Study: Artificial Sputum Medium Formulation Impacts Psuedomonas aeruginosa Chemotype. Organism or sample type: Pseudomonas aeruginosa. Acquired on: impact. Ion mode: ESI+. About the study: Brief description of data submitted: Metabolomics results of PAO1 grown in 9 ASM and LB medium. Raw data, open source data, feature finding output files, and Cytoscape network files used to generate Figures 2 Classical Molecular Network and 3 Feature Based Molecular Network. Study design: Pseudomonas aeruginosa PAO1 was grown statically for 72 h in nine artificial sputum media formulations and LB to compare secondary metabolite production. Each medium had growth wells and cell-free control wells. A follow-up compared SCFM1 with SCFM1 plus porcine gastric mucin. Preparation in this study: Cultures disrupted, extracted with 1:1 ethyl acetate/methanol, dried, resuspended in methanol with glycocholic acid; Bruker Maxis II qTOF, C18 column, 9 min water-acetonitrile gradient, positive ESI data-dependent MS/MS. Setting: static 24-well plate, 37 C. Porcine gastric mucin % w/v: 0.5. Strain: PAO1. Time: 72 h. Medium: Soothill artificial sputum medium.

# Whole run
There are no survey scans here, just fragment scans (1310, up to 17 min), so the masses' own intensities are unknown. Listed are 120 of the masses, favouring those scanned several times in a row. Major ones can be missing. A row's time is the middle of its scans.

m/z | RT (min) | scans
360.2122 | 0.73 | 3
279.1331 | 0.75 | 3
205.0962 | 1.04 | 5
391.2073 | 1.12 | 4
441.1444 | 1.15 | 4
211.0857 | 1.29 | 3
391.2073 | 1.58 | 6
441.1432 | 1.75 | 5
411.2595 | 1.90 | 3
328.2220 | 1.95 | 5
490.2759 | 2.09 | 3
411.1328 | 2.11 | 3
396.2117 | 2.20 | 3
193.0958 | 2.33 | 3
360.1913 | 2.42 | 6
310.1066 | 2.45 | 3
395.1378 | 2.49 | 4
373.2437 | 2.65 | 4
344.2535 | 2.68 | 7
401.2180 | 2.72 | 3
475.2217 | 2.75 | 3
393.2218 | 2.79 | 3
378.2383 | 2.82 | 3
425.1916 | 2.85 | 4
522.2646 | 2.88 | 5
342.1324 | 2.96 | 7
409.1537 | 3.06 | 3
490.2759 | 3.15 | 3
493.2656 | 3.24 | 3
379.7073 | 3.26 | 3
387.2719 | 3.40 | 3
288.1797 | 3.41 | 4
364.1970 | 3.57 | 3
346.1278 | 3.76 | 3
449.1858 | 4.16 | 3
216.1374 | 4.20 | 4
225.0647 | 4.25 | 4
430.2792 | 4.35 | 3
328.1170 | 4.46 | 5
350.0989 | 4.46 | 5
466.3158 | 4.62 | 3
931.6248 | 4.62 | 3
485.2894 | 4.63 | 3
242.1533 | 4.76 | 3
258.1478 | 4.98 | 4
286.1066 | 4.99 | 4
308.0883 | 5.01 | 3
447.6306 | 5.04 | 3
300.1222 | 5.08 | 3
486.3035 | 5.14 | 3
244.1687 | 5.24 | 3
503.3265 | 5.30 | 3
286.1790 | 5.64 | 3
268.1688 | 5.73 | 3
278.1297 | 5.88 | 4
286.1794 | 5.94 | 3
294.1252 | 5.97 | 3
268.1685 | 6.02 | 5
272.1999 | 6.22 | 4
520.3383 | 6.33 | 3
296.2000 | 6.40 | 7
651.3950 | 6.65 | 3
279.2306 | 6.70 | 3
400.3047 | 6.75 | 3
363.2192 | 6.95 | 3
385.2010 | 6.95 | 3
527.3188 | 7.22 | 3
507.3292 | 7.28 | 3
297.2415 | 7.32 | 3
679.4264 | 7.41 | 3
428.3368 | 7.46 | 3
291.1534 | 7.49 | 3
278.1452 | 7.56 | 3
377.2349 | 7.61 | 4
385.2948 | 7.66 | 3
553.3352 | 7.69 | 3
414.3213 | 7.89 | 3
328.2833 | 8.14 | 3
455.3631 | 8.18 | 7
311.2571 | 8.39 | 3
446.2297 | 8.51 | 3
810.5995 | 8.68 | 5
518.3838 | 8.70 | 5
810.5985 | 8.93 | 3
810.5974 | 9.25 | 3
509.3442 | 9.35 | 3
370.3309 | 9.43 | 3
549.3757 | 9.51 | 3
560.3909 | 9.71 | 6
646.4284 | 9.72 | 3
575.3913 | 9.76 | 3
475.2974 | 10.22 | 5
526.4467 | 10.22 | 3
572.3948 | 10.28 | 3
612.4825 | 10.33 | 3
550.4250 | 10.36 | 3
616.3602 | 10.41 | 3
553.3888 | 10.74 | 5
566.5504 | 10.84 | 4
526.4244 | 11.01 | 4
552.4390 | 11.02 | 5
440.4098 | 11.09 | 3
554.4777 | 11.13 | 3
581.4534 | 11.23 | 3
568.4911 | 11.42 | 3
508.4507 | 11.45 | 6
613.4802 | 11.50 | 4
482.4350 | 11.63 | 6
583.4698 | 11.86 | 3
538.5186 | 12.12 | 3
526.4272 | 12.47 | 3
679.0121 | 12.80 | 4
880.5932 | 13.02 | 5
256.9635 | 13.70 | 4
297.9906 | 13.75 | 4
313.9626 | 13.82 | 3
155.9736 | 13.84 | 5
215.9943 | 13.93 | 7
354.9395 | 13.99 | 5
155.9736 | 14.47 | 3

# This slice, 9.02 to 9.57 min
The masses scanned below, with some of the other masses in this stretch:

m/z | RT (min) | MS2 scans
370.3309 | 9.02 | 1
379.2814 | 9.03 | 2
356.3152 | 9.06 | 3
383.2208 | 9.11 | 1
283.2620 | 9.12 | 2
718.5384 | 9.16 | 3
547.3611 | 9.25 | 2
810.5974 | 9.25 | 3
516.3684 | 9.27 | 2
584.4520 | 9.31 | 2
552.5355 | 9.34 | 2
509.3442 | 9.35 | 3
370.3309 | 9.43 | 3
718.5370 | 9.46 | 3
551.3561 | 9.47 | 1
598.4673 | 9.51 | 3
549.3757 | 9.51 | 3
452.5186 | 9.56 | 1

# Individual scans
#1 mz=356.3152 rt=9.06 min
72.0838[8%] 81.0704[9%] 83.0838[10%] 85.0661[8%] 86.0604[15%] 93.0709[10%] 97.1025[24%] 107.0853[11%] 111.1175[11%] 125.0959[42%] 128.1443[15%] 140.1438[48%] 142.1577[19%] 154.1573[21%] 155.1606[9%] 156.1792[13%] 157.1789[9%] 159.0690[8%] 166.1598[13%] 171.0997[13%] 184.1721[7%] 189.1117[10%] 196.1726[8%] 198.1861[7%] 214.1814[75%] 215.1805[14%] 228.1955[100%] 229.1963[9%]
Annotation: Best ion formula, uncertain: C21H42NO3+. Estimated probability 0.54.
Fragment ions:
  m/z 81.0704 C6H9+
  m/z 83.0838 C6H11+
  m/z 85.0661 C5H9O+
  m/z 86.0604 C4H8NO+
  m/z 93.0709 C7H9+
  m/z 107.0853 C8H11+
  m/z 111.1175 C8H15+
  m/z 125.0959 C8H13O+
  m/z 128.1443 C8H18N+
  m/z 140.1438 C9H18N+
  m/z 142.1577 C9H20N+
  m/z 154.1573 C10H20N+
  m/z 166.1598 C11H20N+
  m/z 171.0997 C9H15O3+
  m/z 198.1861 C12H24NO+
  m/z 214.1814 C12H24NO2+
  m/z 228.1955 C13H26NO2+

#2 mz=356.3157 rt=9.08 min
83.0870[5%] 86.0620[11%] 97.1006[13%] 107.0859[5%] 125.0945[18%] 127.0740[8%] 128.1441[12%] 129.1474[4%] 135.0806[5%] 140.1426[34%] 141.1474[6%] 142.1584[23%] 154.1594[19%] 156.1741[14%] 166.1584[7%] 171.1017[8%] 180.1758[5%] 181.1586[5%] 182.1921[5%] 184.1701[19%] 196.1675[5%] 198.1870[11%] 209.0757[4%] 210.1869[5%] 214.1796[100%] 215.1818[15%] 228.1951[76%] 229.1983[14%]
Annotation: Best ion formula, uncertain: C21H42NO3+. Estimated probability 0.54.
Fragment ions:
  m/z 97.1006 C7H13+
  m/z 107.0859 C8H11+
  m/z 125.0945 C8H13O+
  m/z 127.0740 C7H11O2+
  m/z 128.1441 C8H18N+
  m/z 135.0806 C9H11O+
  m/z 140.1426 C9H18N+
  m/z 142.1584 C9H20N+
  m/z 154.1594 C10H20N+
  m/z 156.1741 C10H22N+
  m/z 166.1584 C11H20N+
  m/z 171.1017 C9H15O3+
  m/z 180.1758 C12H22N+
  m/z 181.1586 C12H21O+
  m/z 184.1701 C11H22NO+
  m/z 196.1675 C12H22NO+
  m/z 214.1796 C12H24NO2+
  m/z 228.1951 C13H26NO2+

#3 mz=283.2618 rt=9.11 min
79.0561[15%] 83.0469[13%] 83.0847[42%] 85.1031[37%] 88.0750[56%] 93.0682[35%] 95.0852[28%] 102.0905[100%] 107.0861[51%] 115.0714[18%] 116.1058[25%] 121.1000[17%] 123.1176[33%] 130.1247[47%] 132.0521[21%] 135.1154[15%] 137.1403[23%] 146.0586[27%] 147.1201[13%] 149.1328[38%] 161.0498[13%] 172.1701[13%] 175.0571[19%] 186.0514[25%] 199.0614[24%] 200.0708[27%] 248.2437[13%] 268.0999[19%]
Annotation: Best ion formula, uncertain: C18H35O2+. Much of the strong signal is not assigned to this ion.

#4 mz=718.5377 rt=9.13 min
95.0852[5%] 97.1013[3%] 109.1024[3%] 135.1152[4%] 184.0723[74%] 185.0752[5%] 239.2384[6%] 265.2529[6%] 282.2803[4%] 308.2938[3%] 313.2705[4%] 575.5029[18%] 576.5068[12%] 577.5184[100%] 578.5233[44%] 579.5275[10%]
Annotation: Ion formula C39H77NO8P+; adduct and structure open. Estimated probability 0.99. Class: Glycerophospholipids.
Fragment ions:
  m/z 95.0852 C7H11+
  m/z 184.0723 C5H15NO4P+
  m/z 239.2384 C16H31O+
  m/z 265.2529 C18H33O+
  m/z 313.2705 C19H37O3+
  m/z 575.5029 C37H67O4+
  m/z 576.5068 C33H71NO4P+
  m/z 577.5184 C37H69O4+

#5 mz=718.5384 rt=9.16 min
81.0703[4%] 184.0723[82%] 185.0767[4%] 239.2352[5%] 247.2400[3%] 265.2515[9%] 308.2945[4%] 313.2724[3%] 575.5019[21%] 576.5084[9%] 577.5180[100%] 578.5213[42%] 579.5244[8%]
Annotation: Ion formula C39H77NO8P+; adduct and structure open. Estimated probability 1.00. Class: Glycerophospholipids.
Fragment ions:
  m/z 184.0723 C5H15NO4P+
  m/z 239.2352 C16H31O+
  m/z 265.2515 C18H33O+
  m/z 308.2945 C20H38NO+
  m/z 575.5019 C37H67O4+
  m/z 576.5084 C33H71NO4P+
  m/z 577.5180 C37H69O4+

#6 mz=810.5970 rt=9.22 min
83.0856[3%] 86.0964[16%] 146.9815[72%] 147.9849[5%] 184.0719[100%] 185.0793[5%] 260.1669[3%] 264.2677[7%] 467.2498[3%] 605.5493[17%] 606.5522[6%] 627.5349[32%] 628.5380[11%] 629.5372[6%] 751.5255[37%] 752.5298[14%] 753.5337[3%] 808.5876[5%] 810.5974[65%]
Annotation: Ion formula C44H86NNaO8P+; adduct and structure open. Estimated probability 0.95. Class: Glycerophospholipids.
Fragment ions:
  m/z 86.0964 C5H12N+
  m/z 146.9815 C2H5NaO4P+
  m/z 751.5255 C41H77NaO8P+ loss of C3H9N
  m/z 810.5974 C44H86NNaO8P+ precursor

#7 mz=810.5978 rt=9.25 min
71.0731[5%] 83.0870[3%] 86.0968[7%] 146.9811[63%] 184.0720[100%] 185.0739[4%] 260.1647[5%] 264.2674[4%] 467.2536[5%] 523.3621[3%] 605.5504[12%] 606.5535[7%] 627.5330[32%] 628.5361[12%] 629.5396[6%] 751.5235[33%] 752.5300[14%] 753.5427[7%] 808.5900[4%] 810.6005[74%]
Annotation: Ion formula C44H86NNaO8P+; adduct and structure open. Estimated probability 0.95. Class: Glycerophospholipids.
Fragment ions:
  m/z 86.0968 C5H12N+
  m/z 146.9811 C2H5NaO4P+
  m/z 260.1647 C16H22NO2+
  m/z 467.2536 C23H41NaO6P+
  m/z 751.5235 C41H77NaO8P+ loss of C3H9N
  m/z 753.5427 C41H79NaO8P+ loss of C3H7N
  m/z 810.6005 C44H86NNaO8P+ precursor

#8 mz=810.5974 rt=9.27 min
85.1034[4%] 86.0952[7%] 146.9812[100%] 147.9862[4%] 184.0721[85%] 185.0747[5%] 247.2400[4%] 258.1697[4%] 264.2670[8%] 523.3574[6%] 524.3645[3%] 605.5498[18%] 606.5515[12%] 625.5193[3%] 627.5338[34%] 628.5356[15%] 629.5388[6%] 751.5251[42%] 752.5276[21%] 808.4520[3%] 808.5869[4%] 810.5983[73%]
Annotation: Ion formula C44H86NNaO8P+; adduct and structure open. Estimated probability 0.95. Class: Glycerophospholipids.
Fragment ions:
  m/z 86.0952 C5H12N+
  m/z 146.9812 C2H5NaO4P+
  m/z 751.5251 C41H77NaO8P+ loss of C3H9N
  m/z 810.5983 C44H86NNaO8P+ precursor

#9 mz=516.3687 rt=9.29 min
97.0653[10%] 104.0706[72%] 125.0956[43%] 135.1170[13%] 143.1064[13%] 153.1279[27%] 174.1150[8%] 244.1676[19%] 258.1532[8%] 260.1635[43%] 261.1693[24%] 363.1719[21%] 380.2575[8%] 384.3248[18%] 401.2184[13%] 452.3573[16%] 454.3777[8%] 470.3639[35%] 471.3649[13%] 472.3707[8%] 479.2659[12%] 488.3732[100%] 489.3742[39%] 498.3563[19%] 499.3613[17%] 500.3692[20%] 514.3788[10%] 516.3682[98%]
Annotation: Precursor loses H2O to 498.3563, CO to 488.3732, CH2O2 to 470.3639, C5H8O4 to 384.3248. Tentative formulas, best first: C31H50NO5+ 0.74. Assuming C31H50NO5+: assigned product ions: 498.3563 C31H48NO4+, 488.3732 C30H50NO4+, 470.3639 C30H48NO3+, 384.3248 C26H42NO+, 261.1693 C13H25O5+, 260.1635 C16H22NO2+, 244.1676 C16H22NO+, 153.1279 C10H17O+, 143.1064 C8H15O2+, 135.1170 C10H15+, 125.0956 C8H13O+, 104.0706 C4H10NO2+, 97.0653 C6H9O+. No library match.

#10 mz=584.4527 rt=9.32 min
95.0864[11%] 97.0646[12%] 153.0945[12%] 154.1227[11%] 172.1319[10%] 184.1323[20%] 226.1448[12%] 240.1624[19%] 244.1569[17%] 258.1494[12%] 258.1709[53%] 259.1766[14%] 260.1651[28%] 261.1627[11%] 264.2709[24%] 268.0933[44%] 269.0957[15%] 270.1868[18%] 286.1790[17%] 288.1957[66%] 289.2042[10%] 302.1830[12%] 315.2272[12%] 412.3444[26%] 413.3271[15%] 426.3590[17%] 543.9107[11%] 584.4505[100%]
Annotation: Small ions: 95.0864 C7H11+. Formula: undetermined. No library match.

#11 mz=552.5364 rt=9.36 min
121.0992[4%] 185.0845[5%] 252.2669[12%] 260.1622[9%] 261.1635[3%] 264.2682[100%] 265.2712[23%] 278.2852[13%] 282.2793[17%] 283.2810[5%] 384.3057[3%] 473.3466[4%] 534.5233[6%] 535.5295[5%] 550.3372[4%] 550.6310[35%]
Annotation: The fragments point to ceramide: Cer 18:1;O2/17:0, C35H69NO3, [M+H]+. Double-bond positions are not determined.
Fragment ions:
  m/z 252.2669 C17H34N+
  m/z 264.2682 C18H34N+
  m/z 278.2852 C19H36N+
  m/z 282.2793 C18H36NO+
  m/z 534.5233 C35H68NO2+ loss of H2O

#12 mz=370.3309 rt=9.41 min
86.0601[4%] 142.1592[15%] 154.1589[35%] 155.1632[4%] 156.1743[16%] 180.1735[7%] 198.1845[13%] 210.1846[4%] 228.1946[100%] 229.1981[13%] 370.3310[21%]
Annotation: Ion C22H44NO3+, likely [M+H]+ of C22H43NO3; structure open. Estimated probability 0.81.
Fragment ions:
  m/z 142.1592 C9H20N+
  m/z 154.1589 C10H20N+
  m/z 156.1743 C10H22N+
  m/z 180.1735 C12H22N+
  m/z 198.1845 C12H24NO+
  m/z 210.1846 C13H24NO+
  m/z 228.1946 C13H26NO2+
  m/z 370.3310 C22H44NO3+ precursor

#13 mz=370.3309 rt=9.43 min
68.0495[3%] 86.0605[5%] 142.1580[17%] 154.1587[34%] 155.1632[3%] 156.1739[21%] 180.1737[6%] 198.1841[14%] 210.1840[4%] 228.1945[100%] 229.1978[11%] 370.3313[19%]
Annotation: Ion C22H44NO3+, likely [M+H]+ of C22H43NO3; structure open. Estimated probability 0.81.
Fragment ions:
  m/z 86.0605 C4H8NO+
  m/z 142.1580 C9H20N+
  m/z 154.1587 C10H20N+
  m/z 156.1739 C10H22N+
  m/z 180.1737 C12H22N+
  m/z 198.1841 C12H24NO+
  m/z 228.1945 C13H26NO2+
  m/z 370.3313 C22H44NO3+ precursor

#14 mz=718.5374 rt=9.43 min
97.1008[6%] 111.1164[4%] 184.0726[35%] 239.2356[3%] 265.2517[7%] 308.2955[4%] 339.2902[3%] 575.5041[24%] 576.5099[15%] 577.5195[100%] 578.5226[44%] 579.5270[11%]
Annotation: Ion formula C39H77NO8P+; adduct and structure open. Estimated probability 0.99. Class: Glycerophospholipids.
Fragment ions:
  m/z 97.1008 C7H13+
  m/z 111.1164 C8H15+
  m/z 184.0726 C5H15NO4P+
  m/z 265.2517 C18H33O+
  m/z 575.5041 C37H67O4+
  m/z 576.5099 C33H71NO4P+
  m/z 577.5195 C37H69O4+

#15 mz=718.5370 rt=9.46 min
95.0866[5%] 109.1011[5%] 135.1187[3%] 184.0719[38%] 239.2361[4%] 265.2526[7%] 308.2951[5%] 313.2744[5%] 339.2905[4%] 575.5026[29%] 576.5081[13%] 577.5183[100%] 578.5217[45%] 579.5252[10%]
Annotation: Ion formula C39H77NO8P+; adduct and structure open. Estimated probability 0.99. Class: Glycerophospholipids.
Fragment ions:
  m/z 95.0866 C7H11+
  m/z 109.1011 C8H13+
  m/z 184.0719 C5H15NO4P+
  m/z 239.2361 C16H31O+
  m/z 265.2526 C18H33O+
  m/z 308.2951 C20H38NO+
  m/z 313.2744 C19H37O3+
  m/z 575.5026 C37H67O4+
  m/z 577.5183 C37H69O4+

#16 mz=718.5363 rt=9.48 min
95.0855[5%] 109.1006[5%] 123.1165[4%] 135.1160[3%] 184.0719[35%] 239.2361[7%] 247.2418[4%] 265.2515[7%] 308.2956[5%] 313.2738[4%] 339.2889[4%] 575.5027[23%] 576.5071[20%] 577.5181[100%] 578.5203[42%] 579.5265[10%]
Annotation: Ion formula C39H77NO8P+; adduct and structure open. Estimated probability 0.99. Class: Glycerophospholipids.
Fragment ions:
  m/z 95.0855 C7H11+
  m/z 109.1006 C8H13+
  m/z 184.0719 C5H15NO4P+
  m/z 239.2361 C16H31O+
  m/z 247.2418 C18H31+
  m/z 265.2515 C18H33O+
  m/z 308.2956 C20H38NO+
  m/z 313.2738 C19H37O3+
  m/z 339.2889 C21H39O3+
  m/z 575.5027 C37H67O4+
  m/z 576.5071 C33H71NO4P+
  m/z 577.5181 C37H69O4+

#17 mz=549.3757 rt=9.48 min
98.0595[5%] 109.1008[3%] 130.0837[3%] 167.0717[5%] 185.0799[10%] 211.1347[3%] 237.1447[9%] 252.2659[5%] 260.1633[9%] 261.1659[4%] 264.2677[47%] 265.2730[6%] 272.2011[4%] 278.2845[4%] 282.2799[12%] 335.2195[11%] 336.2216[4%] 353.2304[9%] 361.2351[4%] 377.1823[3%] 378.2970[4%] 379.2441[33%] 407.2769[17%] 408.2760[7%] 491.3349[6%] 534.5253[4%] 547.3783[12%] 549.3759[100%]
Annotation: Best ion formula, uncertain: C32H53O7+. This scan alone may not settle the call.

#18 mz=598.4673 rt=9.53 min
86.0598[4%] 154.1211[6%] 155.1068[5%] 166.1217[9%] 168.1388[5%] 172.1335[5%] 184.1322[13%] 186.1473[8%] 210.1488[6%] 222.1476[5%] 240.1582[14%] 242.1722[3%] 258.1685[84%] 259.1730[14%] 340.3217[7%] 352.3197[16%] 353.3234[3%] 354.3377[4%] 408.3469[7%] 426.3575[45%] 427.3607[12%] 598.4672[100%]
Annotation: Best formula C34H63NO7 as [M+H]+; not identified further.
Fragment ions:
  m/z 86.0598 C4H8NO+
  m/z 154.1211 C9H16NO+
  m/z 155.1068 C9H15O2+
  m/z 166.1217 C10H16NO+
  m/z 168.1388 C10H18NO+
  m/z 172.1335 C9H18NO2+
  m/z 184.1322 C10H18NO2+
  m/z 186.1473 C10H20NO2+
  m/z 210.1488 C12H20NO2+
  m/z 222.1476 C13H20NO2+
  m/z 240.1582 C13H22NO3+
  m/z 258.1685 C13H24NO4+
  m/z 340.3217 C21H42NO2+
  m/z 352.3197 C22H42NO2+
  m/z 354.3377 C22H44NO2+
  m/z 408.3469 C25H46NO3+
  m/z 426.3575 C25H48NO4+
  m/z 598.4672 C34H64NO7+ precursor

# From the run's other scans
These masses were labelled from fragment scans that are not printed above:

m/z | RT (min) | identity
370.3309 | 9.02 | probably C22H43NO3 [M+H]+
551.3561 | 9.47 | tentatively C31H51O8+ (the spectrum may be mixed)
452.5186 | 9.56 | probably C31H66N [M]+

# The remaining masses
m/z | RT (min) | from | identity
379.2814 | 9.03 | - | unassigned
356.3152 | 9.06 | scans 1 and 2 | tentatively C21H42NO3+
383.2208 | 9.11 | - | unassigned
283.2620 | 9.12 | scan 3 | tentatively C18H35O2+ (the spectrum may be mixed)
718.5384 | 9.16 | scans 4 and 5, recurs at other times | C39H77NO8P+ (perhaps background, or a peak's tail)
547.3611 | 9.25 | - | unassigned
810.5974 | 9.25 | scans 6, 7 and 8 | C44H86NNaO8P+
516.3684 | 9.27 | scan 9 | unassigned
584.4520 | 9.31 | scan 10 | unassigned
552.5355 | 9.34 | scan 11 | Cer 18:1;O2/17:0, C35H69NO3 [M+H]+
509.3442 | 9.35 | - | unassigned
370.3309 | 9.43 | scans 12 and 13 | probably C22H43NO3 [M+H]+
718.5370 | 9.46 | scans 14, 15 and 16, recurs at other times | C39H77NO8P+ (perhaps background, or a peak's tail)
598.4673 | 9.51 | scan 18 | probably C34H63NO7 [M+H]+
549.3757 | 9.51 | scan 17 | tentatively C32H53O7+